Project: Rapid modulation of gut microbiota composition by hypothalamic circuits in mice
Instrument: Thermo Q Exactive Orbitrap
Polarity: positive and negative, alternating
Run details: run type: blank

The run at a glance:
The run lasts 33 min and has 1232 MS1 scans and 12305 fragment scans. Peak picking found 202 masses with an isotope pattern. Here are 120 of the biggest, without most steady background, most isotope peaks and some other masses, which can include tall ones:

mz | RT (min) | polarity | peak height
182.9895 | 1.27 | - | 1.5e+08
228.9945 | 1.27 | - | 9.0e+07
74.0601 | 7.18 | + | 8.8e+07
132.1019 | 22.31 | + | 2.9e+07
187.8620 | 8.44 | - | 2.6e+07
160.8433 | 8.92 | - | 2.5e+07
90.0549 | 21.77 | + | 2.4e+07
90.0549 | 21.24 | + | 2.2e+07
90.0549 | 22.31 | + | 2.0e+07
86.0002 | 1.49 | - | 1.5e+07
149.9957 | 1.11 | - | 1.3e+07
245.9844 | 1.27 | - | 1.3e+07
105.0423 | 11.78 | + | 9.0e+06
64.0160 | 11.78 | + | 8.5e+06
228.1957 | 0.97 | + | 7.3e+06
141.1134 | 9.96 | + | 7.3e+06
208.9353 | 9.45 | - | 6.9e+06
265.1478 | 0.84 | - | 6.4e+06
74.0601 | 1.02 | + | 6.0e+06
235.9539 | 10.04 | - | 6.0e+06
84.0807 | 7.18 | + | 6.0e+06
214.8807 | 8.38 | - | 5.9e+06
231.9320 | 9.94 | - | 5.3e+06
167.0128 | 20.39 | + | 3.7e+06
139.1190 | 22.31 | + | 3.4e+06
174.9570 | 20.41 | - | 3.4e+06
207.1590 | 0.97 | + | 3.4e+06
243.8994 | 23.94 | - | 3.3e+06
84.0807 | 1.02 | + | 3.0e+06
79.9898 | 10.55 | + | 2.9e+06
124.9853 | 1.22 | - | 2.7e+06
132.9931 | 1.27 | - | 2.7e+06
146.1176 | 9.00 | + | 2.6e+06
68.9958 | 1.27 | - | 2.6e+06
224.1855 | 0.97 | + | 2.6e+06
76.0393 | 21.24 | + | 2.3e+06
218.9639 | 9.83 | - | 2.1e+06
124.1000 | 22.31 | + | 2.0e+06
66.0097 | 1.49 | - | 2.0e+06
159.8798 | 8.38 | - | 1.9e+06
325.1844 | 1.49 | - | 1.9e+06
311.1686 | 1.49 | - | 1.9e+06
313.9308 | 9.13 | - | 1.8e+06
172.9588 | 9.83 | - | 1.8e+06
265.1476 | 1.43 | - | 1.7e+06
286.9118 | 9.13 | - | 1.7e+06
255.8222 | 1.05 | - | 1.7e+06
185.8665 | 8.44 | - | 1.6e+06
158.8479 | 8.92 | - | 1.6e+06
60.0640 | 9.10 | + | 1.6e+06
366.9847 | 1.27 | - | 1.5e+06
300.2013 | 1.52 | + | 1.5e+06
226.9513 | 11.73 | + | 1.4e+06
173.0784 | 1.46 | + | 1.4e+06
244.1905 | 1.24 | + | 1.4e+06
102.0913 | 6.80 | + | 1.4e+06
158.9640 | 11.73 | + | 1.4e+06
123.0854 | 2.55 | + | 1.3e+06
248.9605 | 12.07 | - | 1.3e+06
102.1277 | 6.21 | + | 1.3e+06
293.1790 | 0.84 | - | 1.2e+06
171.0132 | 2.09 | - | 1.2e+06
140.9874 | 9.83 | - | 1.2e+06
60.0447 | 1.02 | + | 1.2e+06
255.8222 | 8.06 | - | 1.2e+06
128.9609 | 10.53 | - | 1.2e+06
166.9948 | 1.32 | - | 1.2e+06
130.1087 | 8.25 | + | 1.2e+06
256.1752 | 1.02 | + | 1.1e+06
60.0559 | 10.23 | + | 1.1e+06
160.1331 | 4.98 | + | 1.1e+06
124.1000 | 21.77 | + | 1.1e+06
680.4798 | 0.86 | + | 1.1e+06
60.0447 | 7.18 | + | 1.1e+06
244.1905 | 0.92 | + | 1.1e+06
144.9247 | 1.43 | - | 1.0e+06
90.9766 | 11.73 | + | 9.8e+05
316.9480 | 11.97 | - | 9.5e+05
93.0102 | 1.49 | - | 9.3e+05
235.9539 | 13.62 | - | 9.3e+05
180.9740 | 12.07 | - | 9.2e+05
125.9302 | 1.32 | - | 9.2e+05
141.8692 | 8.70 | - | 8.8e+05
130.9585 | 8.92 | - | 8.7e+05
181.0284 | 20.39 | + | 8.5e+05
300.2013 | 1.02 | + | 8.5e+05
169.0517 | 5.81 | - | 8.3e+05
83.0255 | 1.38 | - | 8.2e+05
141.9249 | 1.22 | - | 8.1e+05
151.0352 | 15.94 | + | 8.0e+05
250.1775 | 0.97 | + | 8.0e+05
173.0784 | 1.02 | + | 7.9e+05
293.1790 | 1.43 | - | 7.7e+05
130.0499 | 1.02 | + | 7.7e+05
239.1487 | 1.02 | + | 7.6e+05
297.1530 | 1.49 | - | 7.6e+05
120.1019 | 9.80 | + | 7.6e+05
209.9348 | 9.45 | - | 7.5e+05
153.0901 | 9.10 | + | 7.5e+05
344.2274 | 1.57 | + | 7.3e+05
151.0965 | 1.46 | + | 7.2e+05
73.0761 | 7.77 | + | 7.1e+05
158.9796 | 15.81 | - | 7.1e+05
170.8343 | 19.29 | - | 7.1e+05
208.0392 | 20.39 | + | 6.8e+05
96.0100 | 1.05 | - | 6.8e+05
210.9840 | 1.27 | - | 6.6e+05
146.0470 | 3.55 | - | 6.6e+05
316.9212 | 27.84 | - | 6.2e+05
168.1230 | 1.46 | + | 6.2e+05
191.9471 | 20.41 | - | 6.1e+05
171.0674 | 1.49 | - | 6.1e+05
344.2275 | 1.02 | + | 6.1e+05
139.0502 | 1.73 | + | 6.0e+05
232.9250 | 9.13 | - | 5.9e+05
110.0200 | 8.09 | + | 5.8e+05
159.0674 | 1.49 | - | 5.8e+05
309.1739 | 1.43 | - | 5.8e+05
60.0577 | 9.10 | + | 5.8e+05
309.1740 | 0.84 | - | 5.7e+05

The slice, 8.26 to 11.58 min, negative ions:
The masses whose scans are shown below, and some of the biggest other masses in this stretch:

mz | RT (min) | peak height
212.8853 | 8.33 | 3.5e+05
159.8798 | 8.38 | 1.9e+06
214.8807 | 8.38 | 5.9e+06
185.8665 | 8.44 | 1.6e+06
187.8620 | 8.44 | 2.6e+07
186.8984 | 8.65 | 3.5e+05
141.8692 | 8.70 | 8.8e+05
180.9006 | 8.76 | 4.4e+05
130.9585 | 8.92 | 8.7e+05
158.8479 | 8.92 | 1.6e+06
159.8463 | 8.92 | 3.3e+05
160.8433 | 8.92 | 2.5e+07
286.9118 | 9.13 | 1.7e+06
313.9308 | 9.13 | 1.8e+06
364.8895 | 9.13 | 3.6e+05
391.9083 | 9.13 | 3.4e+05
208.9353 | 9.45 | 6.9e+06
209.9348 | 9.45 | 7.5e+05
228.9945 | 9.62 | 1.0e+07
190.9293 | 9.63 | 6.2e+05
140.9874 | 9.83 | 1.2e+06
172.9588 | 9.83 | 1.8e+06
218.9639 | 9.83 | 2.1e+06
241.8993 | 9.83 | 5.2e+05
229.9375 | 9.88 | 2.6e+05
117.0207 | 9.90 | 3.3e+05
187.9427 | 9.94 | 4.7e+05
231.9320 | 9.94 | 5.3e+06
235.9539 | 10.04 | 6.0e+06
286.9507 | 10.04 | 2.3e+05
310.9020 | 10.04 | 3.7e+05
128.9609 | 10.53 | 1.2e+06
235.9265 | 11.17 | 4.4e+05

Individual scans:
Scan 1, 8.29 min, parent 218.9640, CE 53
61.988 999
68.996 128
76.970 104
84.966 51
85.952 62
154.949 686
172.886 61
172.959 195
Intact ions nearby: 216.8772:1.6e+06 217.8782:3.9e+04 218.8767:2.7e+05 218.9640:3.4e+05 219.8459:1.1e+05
Ion formula probably C3H7O7S2-. This scan alone may not settle the call. Much of the strong signal is not assigned to this ion.

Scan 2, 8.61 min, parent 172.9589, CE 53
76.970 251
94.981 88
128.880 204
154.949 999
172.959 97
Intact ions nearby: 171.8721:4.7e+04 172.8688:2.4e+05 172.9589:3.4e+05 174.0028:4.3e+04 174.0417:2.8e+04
Likely inorganic or metal-containing ion. Confidence 0.80.

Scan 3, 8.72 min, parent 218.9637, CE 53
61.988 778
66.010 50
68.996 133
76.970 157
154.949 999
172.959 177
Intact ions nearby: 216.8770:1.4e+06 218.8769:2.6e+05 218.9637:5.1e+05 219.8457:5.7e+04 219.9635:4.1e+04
Ion formula probably C3H7O7S2-. Confidence 0.79.
Fragment ions: 76.970 CHO2S-; 154.949 C2H3O4S2- loss of CH2O2 + H2O; 172.959 C2H5O5S2- loss of CH2O2

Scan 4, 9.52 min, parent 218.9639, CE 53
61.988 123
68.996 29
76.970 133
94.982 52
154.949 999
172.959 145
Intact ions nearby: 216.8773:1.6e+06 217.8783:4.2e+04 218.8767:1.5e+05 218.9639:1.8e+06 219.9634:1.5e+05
Ion formula probably C3H7O7S2-. Confidence 0.79.
Fragment ions: 76.970 CHO2S-; 94.982 CH3O3S-; 154.949 C2H3O4S2- loss of CH2O2 + H2O; 172.959 C2H5O5S2- loss of CH2O2

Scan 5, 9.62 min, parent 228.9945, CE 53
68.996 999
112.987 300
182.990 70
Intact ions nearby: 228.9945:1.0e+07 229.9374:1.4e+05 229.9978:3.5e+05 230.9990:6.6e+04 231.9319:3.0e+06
Ion formula probably C4H3F6O4-. Confidence 0.84.
Fragment ions: 68.996 CF3-; 182.990 C3HF6O2- loss of CH2O2

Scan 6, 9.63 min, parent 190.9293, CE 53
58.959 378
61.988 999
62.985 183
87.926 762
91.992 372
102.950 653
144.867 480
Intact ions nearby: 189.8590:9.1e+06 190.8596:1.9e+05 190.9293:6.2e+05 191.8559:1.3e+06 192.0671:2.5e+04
Likely inorganic or metal-containing ion. Confidence 0.80.

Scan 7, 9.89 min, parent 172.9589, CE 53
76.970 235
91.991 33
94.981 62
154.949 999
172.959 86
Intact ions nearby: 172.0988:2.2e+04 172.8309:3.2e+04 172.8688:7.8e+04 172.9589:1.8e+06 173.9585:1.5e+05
This mass peaks at the same time as that of scan 4, which has this ion among its fragments, so it may be a piece formed before the scan. Without that clue: Likely inorganic or metal-containing ion. Confidence 0.80.

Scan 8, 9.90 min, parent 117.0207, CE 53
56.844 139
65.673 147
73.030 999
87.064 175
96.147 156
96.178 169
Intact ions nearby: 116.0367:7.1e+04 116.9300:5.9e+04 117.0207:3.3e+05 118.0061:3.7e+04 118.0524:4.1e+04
Ion formula probably C5HN4-. This ion alone may not settle the call.

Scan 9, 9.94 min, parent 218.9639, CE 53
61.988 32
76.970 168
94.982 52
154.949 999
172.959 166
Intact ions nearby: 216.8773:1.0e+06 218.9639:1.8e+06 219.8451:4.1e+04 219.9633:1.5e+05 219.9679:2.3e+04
Ion formula probably C3H7O7S2-. Confidence 0.79.
Fragment ions: 76.970 CHO2S-; 94.982 CH3O3S-; 154.949 C2H3O4S2- loss of CH2O2 + H2O; 172.959 C2H5O5S2- loss of CH2O2

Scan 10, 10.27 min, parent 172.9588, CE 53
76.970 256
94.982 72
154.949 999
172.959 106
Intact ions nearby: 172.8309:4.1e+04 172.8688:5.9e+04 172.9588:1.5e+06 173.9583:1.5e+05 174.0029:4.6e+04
This mass peaks at the same time as that of scan 4, whose fragments include this mass, so it may be a piece formed before the scan. Going by this scan only: Likely inorganic or metal-containing ion. Confidence 0.80.

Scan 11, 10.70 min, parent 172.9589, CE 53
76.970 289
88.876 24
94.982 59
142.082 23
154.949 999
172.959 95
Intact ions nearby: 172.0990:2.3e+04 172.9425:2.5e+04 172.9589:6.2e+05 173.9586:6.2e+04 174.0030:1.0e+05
This mass peaks at the same time as that of scan 4, whose fragments include this mass, so it may be a piece formed before the scan. From this scan alone: Likely inorganic or metal-containing ion. Confidence 0.80.

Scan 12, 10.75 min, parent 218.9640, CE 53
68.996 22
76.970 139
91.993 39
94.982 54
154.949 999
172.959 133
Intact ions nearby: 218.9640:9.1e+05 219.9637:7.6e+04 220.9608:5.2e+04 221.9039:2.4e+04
Ion formula probably C3H7O7S2-. Confidence 0.79.
Fragment ions: 76.970 CHO2S-; 94.982 CH3O3S-; 154.949 C2H3O4S2- loss of CH2O2 + H2O; 172.959 C2H5O5S2- loss of CH2O2

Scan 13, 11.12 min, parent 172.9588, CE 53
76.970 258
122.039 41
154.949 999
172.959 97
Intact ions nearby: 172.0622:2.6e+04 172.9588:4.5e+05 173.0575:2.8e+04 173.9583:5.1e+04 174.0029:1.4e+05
This mass peaks at the same time as that of scan 4, which has this ion among its fragments, so it may be a piece formed before the scan. Without that clue: Composition C2H5O5S2-; not identified further. Confidence 0.94.
Fragment ions: 76.970 CHO2S- loss of CH4O3S; 154.949 C2H3O4S2- loss of H2O; 172.959 C2H5O5S2- (precursor)

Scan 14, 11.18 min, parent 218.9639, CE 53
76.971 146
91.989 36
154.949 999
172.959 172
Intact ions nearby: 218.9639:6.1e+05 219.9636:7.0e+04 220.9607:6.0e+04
Composition C3H7O7S2-; not identified further. This ion alone may not settle the call. Confidence 0.93.
Fragment ions: 76.971 CHO2S-; 154.949 C2H3O4S2- loss of CH2O2 + H2O; 172.959 C2H5O5S2- loss of CH2O2

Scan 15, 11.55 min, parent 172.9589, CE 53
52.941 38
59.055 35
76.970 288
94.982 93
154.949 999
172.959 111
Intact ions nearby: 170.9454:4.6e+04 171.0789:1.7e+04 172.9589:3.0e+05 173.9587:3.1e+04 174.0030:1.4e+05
This mass peaks at the same time as that of scan 4, whose fragments include this mass, so it may be a piece formed before the scan. Going by this scan only: Likely inorganic or metal-containing ion. Confidence 0.80.

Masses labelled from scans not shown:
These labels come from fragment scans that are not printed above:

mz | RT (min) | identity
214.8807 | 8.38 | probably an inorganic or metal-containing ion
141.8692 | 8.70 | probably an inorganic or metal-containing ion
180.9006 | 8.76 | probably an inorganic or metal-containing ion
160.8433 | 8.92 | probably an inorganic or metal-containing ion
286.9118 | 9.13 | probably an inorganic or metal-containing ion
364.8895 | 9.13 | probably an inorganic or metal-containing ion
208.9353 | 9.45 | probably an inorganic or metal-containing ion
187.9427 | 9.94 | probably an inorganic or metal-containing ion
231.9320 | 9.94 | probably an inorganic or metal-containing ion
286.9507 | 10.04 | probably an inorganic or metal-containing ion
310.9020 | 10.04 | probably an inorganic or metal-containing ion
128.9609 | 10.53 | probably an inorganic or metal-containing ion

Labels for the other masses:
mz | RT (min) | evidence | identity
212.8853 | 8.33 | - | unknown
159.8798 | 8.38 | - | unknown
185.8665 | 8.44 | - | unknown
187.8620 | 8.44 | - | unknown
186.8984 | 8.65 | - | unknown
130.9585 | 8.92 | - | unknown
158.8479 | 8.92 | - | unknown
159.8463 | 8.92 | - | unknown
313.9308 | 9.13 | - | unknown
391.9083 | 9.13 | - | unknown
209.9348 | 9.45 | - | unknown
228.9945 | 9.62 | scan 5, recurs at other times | tentatively C4H3F6O4- (perhaps background, or a peak's tail)
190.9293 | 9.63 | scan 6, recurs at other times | probably an inorganic or metal-containing ion (perhaps background, or a peak's tail)
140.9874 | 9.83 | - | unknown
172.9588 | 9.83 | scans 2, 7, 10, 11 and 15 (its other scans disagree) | probably an inorganic or metal-containing ion
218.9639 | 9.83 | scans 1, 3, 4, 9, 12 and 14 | tentatively C3H7O7S2- (the spectrum may be mixed)
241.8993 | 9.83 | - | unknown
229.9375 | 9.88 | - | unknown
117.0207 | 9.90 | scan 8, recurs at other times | tentatively C5HN4- (perhaps background, or a peak's tail)
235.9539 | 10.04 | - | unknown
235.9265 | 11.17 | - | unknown